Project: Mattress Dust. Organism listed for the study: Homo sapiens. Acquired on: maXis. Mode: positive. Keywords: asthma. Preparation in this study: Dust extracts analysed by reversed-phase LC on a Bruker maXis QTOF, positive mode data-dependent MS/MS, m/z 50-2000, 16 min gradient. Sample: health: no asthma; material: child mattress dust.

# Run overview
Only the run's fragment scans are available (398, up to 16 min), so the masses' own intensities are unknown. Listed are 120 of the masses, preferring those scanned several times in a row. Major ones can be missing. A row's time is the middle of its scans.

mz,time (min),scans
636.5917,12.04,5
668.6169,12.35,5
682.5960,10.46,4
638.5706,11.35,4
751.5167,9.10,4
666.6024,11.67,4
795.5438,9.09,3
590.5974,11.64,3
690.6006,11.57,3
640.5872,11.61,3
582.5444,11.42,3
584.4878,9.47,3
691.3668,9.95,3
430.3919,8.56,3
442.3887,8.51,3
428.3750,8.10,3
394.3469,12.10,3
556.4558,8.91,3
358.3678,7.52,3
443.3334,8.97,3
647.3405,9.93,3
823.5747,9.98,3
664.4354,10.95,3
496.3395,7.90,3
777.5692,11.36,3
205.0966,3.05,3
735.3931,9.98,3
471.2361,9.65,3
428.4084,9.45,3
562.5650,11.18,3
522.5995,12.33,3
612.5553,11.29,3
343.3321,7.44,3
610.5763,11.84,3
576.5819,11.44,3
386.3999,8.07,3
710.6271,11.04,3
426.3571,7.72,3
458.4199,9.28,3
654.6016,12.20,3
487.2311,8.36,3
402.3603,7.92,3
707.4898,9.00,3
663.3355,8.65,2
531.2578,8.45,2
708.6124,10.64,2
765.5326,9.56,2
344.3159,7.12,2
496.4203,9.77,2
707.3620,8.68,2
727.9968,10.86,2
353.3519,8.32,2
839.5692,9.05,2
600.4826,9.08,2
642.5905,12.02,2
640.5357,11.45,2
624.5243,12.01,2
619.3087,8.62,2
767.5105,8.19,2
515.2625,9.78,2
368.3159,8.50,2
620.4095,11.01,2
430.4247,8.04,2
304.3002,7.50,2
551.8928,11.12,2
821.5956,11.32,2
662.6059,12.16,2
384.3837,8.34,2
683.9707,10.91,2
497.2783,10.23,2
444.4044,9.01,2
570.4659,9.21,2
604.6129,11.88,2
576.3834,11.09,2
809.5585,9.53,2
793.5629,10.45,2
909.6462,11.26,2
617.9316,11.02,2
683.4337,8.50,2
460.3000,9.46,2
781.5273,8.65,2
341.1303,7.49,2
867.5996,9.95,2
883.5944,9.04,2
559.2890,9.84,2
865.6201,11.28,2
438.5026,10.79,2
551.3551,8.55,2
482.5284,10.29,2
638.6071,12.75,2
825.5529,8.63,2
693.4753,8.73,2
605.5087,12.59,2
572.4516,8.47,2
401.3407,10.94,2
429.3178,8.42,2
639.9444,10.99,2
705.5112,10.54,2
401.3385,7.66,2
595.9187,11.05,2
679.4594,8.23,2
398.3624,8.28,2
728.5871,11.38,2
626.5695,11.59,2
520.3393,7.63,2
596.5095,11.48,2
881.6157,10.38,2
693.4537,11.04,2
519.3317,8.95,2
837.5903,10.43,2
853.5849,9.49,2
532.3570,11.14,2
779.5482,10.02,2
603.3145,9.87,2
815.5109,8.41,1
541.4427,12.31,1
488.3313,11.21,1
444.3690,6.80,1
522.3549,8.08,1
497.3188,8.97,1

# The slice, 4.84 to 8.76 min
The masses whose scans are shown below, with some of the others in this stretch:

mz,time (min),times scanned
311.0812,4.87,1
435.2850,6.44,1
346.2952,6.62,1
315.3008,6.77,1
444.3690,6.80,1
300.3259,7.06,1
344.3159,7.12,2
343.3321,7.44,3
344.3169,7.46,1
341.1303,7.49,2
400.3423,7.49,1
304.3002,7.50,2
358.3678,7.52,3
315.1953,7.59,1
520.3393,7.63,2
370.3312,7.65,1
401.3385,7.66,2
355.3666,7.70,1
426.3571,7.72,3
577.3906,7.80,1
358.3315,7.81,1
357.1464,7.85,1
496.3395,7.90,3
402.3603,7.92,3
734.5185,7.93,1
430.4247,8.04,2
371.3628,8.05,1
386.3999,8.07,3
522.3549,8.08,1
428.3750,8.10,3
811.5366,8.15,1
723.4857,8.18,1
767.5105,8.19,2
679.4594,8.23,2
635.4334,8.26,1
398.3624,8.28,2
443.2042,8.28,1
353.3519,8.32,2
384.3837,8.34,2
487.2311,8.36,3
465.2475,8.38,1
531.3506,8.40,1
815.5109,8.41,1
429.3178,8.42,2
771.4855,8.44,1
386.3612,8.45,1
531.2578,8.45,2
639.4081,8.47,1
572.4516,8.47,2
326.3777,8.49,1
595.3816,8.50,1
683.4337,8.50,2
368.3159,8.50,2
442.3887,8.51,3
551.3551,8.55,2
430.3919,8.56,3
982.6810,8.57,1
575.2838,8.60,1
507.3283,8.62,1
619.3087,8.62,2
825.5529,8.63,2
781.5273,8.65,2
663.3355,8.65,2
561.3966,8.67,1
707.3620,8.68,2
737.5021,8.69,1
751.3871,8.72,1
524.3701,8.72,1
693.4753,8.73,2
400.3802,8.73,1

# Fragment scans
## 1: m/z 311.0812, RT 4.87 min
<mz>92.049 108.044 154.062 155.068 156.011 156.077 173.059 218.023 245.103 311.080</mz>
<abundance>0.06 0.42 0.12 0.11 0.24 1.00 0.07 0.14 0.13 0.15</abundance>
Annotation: Likely Sulfadimethoxine, COc1cc(NS(=O)(=O)c2ccc(N)cc2)nc(OC)n1 (C12H14N4O4S, [M+H]+). Class: Benzene and substituted derivatives.
Chance of each structure for C12H14N4O4S [M+H]+:
Sulfadimethoxine, COc1cc(NS(=O)(=O)c2ccc(N)cc2)nc(OC)n1 (0.79)
sulphamoprine, COc1cc(OC)nc(NS(=O)(=O)c2ccc(N)cc2)n1 (0.09)
Sulfadoxine, COc1ncnc(NS(=O)(=O)c2ccc(N)cc2)c1OC (0.05)
other (0.07)
Peak assignments:
m/z 92.049 C6H6N+
m/z 108.044 C6H6NO+
m/z 154.062 C6H8N3O2+
m/z 156.011 C6H6NO2S+
m/z 156.077 C6H10N3O2+
m/z 218.023 C6H8N3O4S+ loss of C6H7N
m/z 245.103 C12H13N4O2+ loss of H2O2S
m/z 311.080 C12H15N4O4S+ (precursor)

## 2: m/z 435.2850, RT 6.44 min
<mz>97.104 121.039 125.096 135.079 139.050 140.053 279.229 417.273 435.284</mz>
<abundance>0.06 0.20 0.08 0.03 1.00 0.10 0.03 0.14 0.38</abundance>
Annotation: Ion C24H39N2O5+, likely [M+H]+ of C24H38N2O5; structure open.
Chance of each structure for C24H38N2O5 [M+H]+:
O=C(O)CCCCCCCCCCCCCCCCC(=O)Nc1ncccc1C(=O)O (in silico) (0.11)
other (0.89)
Peak assignments:
m/z 121.039 C6H5N2O+
m/z 125.096 C8H13O+
m/z 139.050 C6H7N2O2+
m/z 417.273 C24H37N2O4+ loss of H2O
m/z 435.284 C24H39N2O5+ (precursor)

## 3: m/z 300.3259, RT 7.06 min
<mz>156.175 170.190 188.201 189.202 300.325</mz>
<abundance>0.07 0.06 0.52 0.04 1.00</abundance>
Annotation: Composition C19H42NO+; not identified further.
Peak assignments:
m/z 156.175 C10H22N+
m/z 170.190 C11H24N+
m/z 188.201 C11H26NO+
m/z 300.325 C19H42NO+ (precursor)

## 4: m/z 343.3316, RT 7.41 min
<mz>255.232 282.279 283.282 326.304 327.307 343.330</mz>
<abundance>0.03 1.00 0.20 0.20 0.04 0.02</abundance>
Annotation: Ion C20H43N2O2+, likely [M+H]+ of C20H42N2O2; structure open.
Peak assignments:
m/z 282.279 C18H36NO+ loss of C2H7NO
m/z 326.304 C20H40NO2+ loss of NH3
m/z 343.330 C20H43N2O2+ (precursor)

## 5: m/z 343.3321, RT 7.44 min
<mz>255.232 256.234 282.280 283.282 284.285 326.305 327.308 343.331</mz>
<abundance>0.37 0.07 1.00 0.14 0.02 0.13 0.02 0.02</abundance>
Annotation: Ion C20H43N2O2+, likely [M+H]+ of C20H42N2O2; structure open.
Peak assignments:
m/z 255.232 C16H31O2+ loss of C4H12N2
m/z 282.280 C18H36NO+ loss of C2H7NO
m/z 326.305 C20H40NO2+ loss of NH3
m/z 343.331 C20H43N2O2+ (precursor)

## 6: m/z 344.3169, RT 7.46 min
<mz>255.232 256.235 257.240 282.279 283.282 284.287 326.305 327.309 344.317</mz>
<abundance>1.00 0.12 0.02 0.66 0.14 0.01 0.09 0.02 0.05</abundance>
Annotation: Ion formula probably C20H42NO3+.
Peak assignments:
m/z 255.232 C16H31O2+ loss of C4H11NO
m/z 282.279 C18H36NO+ loss of C2H6O2
m/z 326.305 C20H40NO2+ loss of H2O
m/z 344.317 C20H42NO3+ (precursor)

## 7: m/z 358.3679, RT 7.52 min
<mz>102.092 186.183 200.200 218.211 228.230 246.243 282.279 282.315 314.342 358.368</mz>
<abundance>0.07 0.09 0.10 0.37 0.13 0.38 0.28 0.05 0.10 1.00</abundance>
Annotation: Ion C22H48NO2+, likely [M]+ of C22H48NO2; structure open. Class: Organonitrogen compounds.
Peak assignments:
m/z 102.092 C5H12NO+
m/z 186.183 C11H24NO+
m/z 200.200 C12H26NO+
m/z 218.211 C12H28NO2+
m/z 228.230 C14H30NO+
m/z 246.243 C14H32NO2+
m/z 282.315 C19H40N+ loss of C3H8O2
m/z 314.342 C20H44NO+ loss of C2H4O
m/z 358.368 C22H48NO2+ (precursor)

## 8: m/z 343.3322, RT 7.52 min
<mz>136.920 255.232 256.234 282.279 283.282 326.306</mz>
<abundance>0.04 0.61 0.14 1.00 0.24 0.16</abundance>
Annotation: Ion C20H43N2O2+, likely [M+H]+ of C20H42N2O2; structure open.
Peak assignments:
m/z 255.232 C16H31O2+ loss of C4H12N2
m/z 282.279 C18H36NO+ loss of C2H7NO
m/z 326.306 C20H40NO2+ loss of NH3

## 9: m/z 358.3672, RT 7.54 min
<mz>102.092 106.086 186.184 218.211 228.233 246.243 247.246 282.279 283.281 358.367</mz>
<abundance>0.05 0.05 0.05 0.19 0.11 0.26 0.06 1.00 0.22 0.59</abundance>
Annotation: Ion formula probably C22H48NO2+. A better scan would help confirm this. Much of the strong signal is not assigned to this ion.

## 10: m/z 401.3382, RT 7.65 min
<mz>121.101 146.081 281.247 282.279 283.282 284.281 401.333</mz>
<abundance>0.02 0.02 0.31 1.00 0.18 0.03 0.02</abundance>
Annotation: [M+H]+ of C22H44N2O4; a weak lead is CCCCCCCCCCCCCCCC(=O)NCCN(CCO)CC(=O)O or something close to it. Class: Carboxylic acids and derivatives.
Peak assignments:
m/z 281.247 C18H33O2+
m/z 282.279 C18H36NO+
m/z 401.333 C22H45N2O4+ (precursor)

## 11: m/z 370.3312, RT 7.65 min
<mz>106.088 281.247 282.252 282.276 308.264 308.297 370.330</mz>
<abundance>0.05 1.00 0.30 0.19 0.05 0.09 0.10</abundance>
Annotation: Ion C22H44NO3+, likely [M]+ of C22H44NO3; structure open.
Chance of each structure for C22H44NO3 [M]+:
CCCCCCC=CCCCCCCCC(=O)OCC[N+](C)(C)CCO (in silico) (0.19)
other (0.81)
Peak assignments:
m/z 106.088 C4H12NO2+
m/z 281.247 C18H33O2+ loss of C4H11NO
m/z 282.276 C18H36NO+ loss of C4H8O2
m/z 308.297 C20H38NO+ loss of C2H6O2
m/z 370.330 C22H44NO3+ (precursor)

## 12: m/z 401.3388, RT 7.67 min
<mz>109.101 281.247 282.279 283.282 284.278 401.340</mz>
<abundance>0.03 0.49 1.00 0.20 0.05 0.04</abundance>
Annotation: [M+H]+ of C22H44N2O4; a weak lead is CCCCCCCCCCCCCCCC(=O)NCCN(CCO)CC(=O)O or something close to it. Class: Carboxylic acids and derivatives.
Peak assignments:
m/z 281.247 C18H33O2+
m/z 282.279 C18H36NO+
m/z 401.340 C22H45N2O4+ (precursor)

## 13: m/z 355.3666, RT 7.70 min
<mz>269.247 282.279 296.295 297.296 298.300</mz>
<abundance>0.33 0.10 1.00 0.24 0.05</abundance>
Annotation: [M]+ of C22H47N2O; a weak lead is 3-(hexadecanoylamino)propyl-trimethylazanium, CCCCCCCCCCCCCCCC(=O)NCCC[N+](C)(C)C or something close to it. Class: Fatty Acyls.
Peak assignments:
m/z 282.279 C18H36NO+ loss of C4H11N
m/z 296.295 C19H38NO+ loss of C3H9N

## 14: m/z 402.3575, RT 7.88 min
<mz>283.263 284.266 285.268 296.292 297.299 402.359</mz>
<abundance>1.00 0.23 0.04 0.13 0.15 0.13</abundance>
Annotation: [M]+ of C23H48NO4; a weak lead is 2-hexadecanoyloxyethyl-bis(2-hydroxyethyl)-methylazanium, CCCCCCCCCCCCCCCC(=O)OCC[N+](C)(CCO)CCO or something close to it.
Peak assignments:
m/z 283.263 C18H35O2+
m/z 296.292 C19H38NO+
m/z 402.359 C23H48NO4+ (precursor)

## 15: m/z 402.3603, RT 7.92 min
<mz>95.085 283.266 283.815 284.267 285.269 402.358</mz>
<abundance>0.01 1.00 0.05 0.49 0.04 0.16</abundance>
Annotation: [M]+ of C23H48NO4; a weak lead is 2-hexadecanoyloxyethyl-bis(2-hydroxyethyl)-methylazanium, CCCCCCCCCCCCCCCC(=O)OCC[N+](C)(CCO)CCO or something close to it.
Peak assignments:
m/z 283.266 C18H35O2+
m/z 402.358 C23H48NO4+ (precursor)

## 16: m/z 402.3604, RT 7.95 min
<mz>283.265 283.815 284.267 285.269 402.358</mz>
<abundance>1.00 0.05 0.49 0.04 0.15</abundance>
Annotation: Ion formula probably C23H48NO4+.
Chance of each structure for C23H48NO4 [M]+:
2-hexadecanoyloxyethyl-bis(2-hydroxyethyl)-methylazanium, CCCCCCCCCCCCCCCC(=O)OCC[N+](C)(CCO)CCO (0.47)
other (0.53)
Peak assignments:
m/z 283.265 C18H35O2+
m/z 402.358 C23H48NO4+ (precursor)

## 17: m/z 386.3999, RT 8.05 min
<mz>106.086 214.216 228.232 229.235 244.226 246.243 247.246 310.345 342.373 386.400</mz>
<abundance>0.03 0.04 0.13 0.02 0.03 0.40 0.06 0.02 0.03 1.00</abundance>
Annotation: Likely didecyl-bis(2-hydroxyethyl)azanium, CCCCCCCCCC[N+](CCO)(CCO)CCCCCCCCCC or a close isomer (C24H52NO2, [M]+). Class: Organonitrogen compounds.
Peak assignments:
m/z 106.086 C4H12NO2+
m/z 214.216 C13H28NO+
m/z 228.232 C14H30NO+
m/z 244.226 C14H30NO2+
m/z 246.243 C14H32NO2+
m/z 310.345 C21H44N+ loss of C3H8O2
m/z 342.373 C22H48NO+ loss of C2H4O
m/z 386.400 C24H52NO2+ (precursor)

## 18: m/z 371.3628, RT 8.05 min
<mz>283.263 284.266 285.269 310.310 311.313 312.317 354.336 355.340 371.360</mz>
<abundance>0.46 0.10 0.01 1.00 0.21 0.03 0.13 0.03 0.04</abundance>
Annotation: Ion C22H47N2O2+, likely [M+H]+ of C22H46N2O2; structure open.
Peak assignments:
m/z 283.263 C18H35O2+ loss of C4H12N2
m/z 310.310 C20H40NO+ loss of C2H7NO
m/z 354.336 C22H44NO2+ loss of NH3
m/z 371.360 C22H47N2O2+ (precursor)

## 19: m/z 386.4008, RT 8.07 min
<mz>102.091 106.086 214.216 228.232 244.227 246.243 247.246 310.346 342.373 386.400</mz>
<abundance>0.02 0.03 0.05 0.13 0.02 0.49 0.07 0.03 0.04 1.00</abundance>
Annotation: Likely didecyl-bis(2-hydroxyethyl)azanium, CCCCCCCCCC[N+](CCO)(CCO)CCCCCCCCCC or a close isomer (C24H52NO2, [M]+). Class: Organonitrogen compounds.
Peak assignments:
m/z 106.086 C4H12NO2+
m/z 214.216 C13H28NO+
m/z 228.232 C14H30NO+
m/z 244.227 C14H30NO2+
m/z 246.243 C14H32NO2+
m/z 310.346 C21H44N+ loss of C3H8O2
m/z 342.373 C22H48NO+ loss of C2H4O
m/z 386.400 C24H52NO2+ (precursor)

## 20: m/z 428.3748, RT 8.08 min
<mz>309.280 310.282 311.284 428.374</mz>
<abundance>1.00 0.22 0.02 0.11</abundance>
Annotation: [M]+ of C25H50NO4; a weak lead is CCCCCCCCC=CCCCCCCCC(=O)OCC[N+](C)(CCO)CCO or something close to it.
Peak assignments:
m/z 309.280 C20H37O2+
m/z 428.374 C25H50NO4+ (precursor)

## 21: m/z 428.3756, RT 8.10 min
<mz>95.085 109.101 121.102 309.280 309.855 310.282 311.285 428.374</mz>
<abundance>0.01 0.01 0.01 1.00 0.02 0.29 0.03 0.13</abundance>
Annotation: [M]+ of C25H50NO4; a weak lead is CCCCCCCCC=CCCCCCCCC(=O)OCC[N+](C)(CCO)CCO or something close to it.
Peak assignments:
m/z 309.280 C20H37O2+
m/z 428.374 C25H50NO4+ (precursor)

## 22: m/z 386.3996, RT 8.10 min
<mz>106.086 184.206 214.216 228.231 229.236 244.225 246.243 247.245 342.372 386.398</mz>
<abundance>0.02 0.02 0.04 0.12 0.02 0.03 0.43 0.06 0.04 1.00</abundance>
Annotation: Likely didecyl-bis(2-hydroxyethyl)azanium, CCCCCCCCCC[N+](CCO)(CCO)CCCCCCCCCC or a close isomer (C24H52NO2, [M]+). Class: Organonitrogen compounds.
Peak assignments:
m/z 106.086 C4H12NO2+
m/z 184.206 C12H26N+
m/z 214.216 C13H28NO+
m/z 228.231 C14H30NO+
m/z 244.225 C14H30NO2+
m/z 246.243 C14H32NO2+
m/z 342.372 C22H48NO+ loss of C2H4O
m/z 386.398 C24H52NO2+ (precursor)

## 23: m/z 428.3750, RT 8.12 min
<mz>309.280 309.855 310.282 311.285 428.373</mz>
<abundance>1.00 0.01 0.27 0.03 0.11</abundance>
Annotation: [M]+ of C25H50NO4; a weak lead is CCCCCCCCC=CCCCCCCCC(=O)OCC[N+](C)(CCO)CCO or something close to it.
Peak assignments:
m/z 309.280 C20H37O2+
m/z 428.373 C25H50NO4+ (precursor)

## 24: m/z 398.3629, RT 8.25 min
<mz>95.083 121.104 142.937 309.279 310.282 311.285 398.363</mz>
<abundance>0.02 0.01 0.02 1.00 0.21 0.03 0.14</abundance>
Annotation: [M]+ of C24H48NO3; a weak lead is CCCCCCCCC=CCCCCCCCC(=O)OCC[N+](C)(C)CCO or something close to it.
Peak assignments:
m/z 309.279 C20H37O2+ loss of C4H11NO
m/z 398.363 C24H48NO3+ (precursor)

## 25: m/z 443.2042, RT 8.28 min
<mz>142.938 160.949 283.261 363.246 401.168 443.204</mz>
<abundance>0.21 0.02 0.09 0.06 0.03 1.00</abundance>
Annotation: Neutral losses: SO3 to 363.246. Ranked ion formulas (unconfirmed): C19H40O5PS2+ 0.44.

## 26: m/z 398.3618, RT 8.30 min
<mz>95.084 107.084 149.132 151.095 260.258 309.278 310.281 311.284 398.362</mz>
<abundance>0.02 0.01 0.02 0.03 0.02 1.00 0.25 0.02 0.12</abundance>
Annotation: [M]+ of C24H48NO3; a weak lead is CCCCCCCCC=CCCCCCCCC(=O)OCC[N+](C)(C)CCO or something close to it. Class: Fatty Acyls.
Peak assignments:
m/z 309.278 C20H37O2+ loss of C4H11NO
m/z 398.362 C24H48NO3+ (precursor)

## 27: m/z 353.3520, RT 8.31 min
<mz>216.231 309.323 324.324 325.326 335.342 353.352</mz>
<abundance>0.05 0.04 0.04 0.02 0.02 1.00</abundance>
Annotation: Ion formula probably C22H45N2O+.
Chance of each structure:
2-(2-heptadecyl-4,5-dihydroimidazol-1-yl)ethanol, CCCCCCCCCCCCCCCCCC1=NCCN1CCO as [M+H]+ (0.15)
CCCCCCCCCCCCCCCC1=NCC[N+]1(CC)CCO as [M]+ (0.03)
other (0.82)
Peak assignments:
m/z 216.231 C13H30NO+
m/z 309.323 C20H41N2+ loss of C2H4O
m/z 324.324 C21H42NO+ loss of CH3N
m/z 335.342 C22H43N2+ loss of H2O
m/z 353.352 C22H45N2O+ (precursor)

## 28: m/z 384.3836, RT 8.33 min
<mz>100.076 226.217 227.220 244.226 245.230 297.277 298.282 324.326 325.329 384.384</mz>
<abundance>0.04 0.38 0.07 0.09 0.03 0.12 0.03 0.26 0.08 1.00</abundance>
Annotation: Composition C24H50NO2+; not identified further.
Peak assignments:
m/z 100.076 C5H10NO+
m/z 226.217 C14H28NO+
m/z 244.226 C14H30NO2+
m/z 297.277 C19H37O2+ loss of C5H13N
m/z 324.326 C21H42NO+ loss of C3H8O
m/z 384.384 C24H50NO2+ (precursor)

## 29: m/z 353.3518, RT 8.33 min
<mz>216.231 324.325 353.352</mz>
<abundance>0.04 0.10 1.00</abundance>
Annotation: Ion C22H45N2O+, likely [M+H]+ of C22H44N2O; structure open. A better scan would help confirm this.
Chance of each structure:
2-(2-heptadecyl-4,5-dihydroimidazol-1-yl)ethanol, CCCCCCCCCCCCCCCCCC1=NCCN1CCO as [M+H]+ (0.39)
2-[2-(15-methylhexadecyl)-4,5-dihydroimidazol-1-yl]ethanol, CC(C)CCCCCCCCCCCCCCC1=NCCN1CCO as [M+H]+ (0.07)
CCCCCCCCCCCCCCCC1=NCC[N+]1(CC)CCO as [M]+ (0.03)
other (0.51)
Peak assignments:
m/z 216.231 C13H30NO+
m/z 324.325 C21H42NO+ loss of CH3N
m/z 353.352 C22H45N2O+ (precursor)

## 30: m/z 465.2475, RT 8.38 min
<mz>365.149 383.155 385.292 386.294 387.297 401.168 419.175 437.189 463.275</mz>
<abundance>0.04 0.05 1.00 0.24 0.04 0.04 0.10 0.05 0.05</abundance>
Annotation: [M+Na]+ of C20H42O8S; a weak lead is CCCCCCCCCCCCOCCOCCOCCOCCOS(=O)(=O)O or something close to it.
Peak assignments:
m/z 385.292 C20H42NaO5+ loss of SO3

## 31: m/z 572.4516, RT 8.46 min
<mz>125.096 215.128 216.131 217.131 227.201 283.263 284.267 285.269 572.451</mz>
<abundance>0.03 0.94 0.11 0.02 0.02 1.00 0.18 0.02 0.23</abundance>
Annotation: Ion formula probably C32H62NO7+.
Chance of each structure for C32H62NO7 [M]+:
CCCCCCCCCCCCCCCC(=O)OCC[N+](C)(CCO)CCOC(=O)CCCCCCCC(=O)O (in silico) (0.14)
other (0.86)
Peak assignments:
m/z 215.128 C11H19O4+
m/z 283.263 C18H35O2+
m/z 572.451 C32H62NO7+ (precursor)

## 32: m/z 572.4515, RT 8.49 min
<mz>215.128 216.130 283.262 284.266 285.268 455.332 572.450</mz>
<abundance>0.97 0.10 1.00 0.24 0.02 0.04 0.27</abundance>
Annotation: Ion formula probably C32H62NO7+.
Chance of each structure for C32H62NO7 [M]+:
CCCCCCCCCCCCCCCC(=O)OCC[N+](C)(CCO)CCOC(=O)CCCCCCCC(=O)O (in silico) (0.14)
other (0.86)
Peak assignments:
m/z 215.128 C11H19O4+
m/z 283.262 C18H35O2+
m/z 572.450 C32H62NO7+ (precursor)

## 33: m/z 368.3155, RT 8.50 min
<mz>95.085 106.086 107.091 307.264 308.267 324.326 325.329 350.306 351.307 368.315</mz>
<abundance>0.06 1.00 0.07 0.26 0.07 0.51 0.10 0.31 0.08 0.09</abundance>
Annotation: A weak lead: FA 18:2 amide of diethanolamine, C22H41NO3, [M+H]+.
Peak assignments:
m/z 95.085 C7H11+
m/z 106.086 C4H12NO2+
m/z 307.264 C20H35O2+ loss of C2H7NO
m/z 324.326 C21H42NO+ loss of CO2
m/z 350.306 C22H40NO2+ loss of H2O
m/z 368.315 C22H42NO3+ (precursor)

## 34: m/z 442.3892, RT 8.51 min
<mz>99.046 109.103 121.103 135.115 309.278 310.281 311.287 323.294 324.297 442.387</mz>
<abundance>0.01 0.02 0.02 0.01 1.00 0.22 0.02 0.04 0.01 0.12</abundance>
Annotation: Ranked ion formulas (unconfirmed): C26H52NO4+ 0.67.

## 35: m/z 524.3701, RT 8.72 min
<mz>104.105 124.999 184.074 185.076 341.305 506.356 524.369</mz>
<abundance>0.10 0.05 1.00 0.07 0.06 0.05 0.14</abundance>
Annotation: Composition C26H55NO7P+; not identified further. Class: Glycerophospholipids.
Peak assignments:
m/z 104.105 C5H14NO+
m/z 124.999 C2H6O4P+
m/z 341.305 C21H41O3+
m/z 506.356 C26H53NO6P+ loss of H2O
m/z 524.369 C26H55NO7P+ (precursor)

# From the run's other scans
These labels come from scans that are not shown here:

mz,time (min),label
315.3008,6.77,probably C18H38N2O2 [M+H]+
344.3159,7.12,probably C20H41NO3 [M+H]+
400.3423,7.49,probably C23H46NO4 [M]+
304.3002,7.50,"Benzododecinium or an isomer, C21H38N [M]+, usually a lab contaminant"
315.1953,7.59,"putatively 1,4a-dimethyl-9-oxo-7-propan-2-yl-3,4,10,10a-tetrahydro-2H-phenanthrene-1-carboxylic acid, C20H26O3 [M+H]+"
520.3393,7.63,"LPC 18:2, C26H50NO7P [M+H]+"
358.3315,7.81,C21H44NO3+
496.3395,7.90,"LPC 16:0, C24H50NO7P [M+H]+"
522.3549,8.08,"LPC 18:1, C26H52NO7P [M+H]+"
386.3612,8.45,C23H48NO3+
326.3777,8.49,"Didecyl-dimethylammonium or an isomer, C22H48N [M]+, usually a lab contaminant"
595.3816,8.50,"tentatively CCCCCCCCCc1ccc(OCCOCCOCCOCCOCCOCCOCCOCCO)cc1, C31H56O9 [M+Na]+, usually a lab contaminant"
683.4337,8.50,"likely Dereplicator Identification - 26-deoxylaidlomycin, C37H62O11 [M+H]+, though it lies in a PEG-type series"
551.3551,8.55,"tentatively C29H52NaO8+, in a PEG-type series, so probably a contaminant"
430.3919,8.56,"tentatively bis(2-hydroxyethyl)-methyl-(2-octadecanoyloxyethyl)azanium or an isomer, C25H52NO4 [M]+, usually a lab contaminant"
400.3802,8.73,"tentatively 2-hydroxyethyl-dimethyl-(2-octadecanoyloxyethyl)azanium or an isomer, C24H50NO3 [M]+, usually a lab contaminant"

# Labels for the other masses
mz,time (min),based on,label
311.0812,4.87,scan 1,"likely Sulfadimethoxine, C12H14N4O4S [M+H]+, often an added standard"
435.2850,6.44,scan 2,probably C24H38N2O5 [M+H]+
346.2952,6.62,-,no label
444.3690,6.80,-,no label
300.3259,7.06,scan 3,C19H42NO+
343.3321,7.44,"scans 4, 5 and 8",probably C20H42N2O2 [M+H]+
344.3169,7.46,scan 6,tentatively C20H42NO3+
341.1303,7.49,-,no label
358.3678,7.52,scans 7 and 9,probably C22H48NO2 [M]+
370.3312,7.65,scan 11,probably C22H44NO3 [M]+
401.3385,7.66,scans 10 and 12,"tentatively CCCCCCCCCCCCCCCC(=O)NCCN(CCO)CC(=O)O or an isomer, C22H44N2O4 [M+H]+, usually a lab contaminant"
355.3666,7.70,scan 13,"tentatively 3-(hexadecanoylamino)propyl-trimethylazanium or an isomer, C22H47N2O [M]+, usually a lab contaminant"
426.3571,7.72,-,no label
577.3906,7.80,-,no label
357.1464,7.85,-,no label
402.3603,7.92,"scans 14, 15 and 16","tentatively 2-hexadecanoyloxyethyl-bis(2-hydroxyethyl)-methylazanium or an isomer, C23H48NO4 [M]+, usually a lab contaminant"
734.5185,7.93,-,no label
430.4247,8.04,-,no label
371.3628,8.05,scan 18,probably C22H46N2O2 [M+H]+
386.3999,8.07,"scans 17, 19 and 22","likely didecyl-bis(2-hydroxyethyl)azanium or an isomer, C24H52NO2 [M]+, usually a lab contaminant"
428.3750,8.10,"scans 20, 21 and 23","tentatively CCCCCCCCC=CCCCCCCCC(=O)OCC[N+](C)(CCO)CCO or an isomer, C25H50NO4 [M]+, usually a lab contaminant"
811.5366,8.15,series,"probably a PEG-type polymer or detergent, one of a series with steps of C2H4O"
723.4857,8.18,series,"probably a PEG-type polymer or detergent, one of a series with steps of C2H4O"
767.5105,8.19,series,"probably a PEG-type polymer or detergent, one of a series with steps of C2H4O"
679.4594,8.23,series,"probably a PEG-type polymer or detergent, one of a series with steps of C2H4O"
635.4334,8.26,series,"probably a PEG-type polymer or detergent, one of a series with steps of C2H4O"
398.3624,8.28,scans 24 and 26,"tentatively CCCCCCCCC=CCCCCCCCC(=O)OCC[N+](C)(C)CCO or an isomer, C24H48NO3 [M]+, usually a lab contaminant"
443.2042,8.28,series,"probably a PEG-type polymer or detergent, one of a series with steps of C2H4O"
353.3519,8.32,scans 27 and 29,probably C22H44N2O [M+H]+
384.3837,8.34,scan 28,C24H50NO2+
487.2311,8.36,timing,"probably [M+2Na-H]+ of the molecule that gives 465.2475 (tentatively CCCCCCCCCCCCOCCOCCOCCOCCOS(=O)(=O)O or an isomer), usually a lab contaminant"
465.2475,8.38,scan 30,"tentatively CCCCCCCCCCCCOCCOCCOCCOCCOS(=O)(=O)O or an isomer, C20H42O8S [M+Na]+, usually a lab contaminant"
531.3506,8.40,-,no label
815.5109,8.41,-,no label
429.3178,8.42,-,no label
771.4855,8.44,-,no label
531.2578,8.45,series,"probably a PEG-type polymer or detergent, one of a series with steps of C2H4O"
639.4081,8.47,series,"probably a PEG-type polymer or detergent, one of a series with steps of C2H4O"
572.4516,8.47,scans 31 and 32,tentatively C32H62NO7+
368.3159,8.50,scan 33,"tentatively FA 18:2 amide of diethanolamine, C22H41NO3 [M+H]+, usually a lab contaminant"
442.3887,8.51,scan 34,no label
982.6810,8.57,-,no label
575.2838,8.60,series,"probably a PEG-type polymer or detergent, one of a series with steps of C2H4O"
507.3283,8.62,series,"probably a PEG-type polymer or detergent, one of a series with steps of C2H4O"
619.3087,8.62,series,"probably a PEG-type polymer or detergent, one of a series with steps of C2H4O"
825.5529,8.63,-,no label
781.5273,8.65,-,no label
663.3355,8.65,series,"probably a PEG-type polymer or detergent, one of a series with steps of C2H4O"
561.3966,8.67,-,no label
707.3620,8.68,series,"probably a PEG-type polymer or detergent, one of a series with steps of C2H4O"
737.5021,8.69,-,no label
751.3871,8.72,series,"probably a PEG-type polymer or detergent, one of a series with steps of C2H4O"
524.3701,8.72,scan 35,C26H55NO7P+
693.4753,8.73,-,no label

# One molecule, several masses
- At 8.38 min, 2 masses probably come from one molecule, tentatively CCCCCCCCCCCCOCCOCCOCCOCCOS(=O)(=O)O or an isomer (C20H42O8S), usually a lab contaminant: 465.2475 [M+Na]+ and 487.2311 [M+2Na-H]+.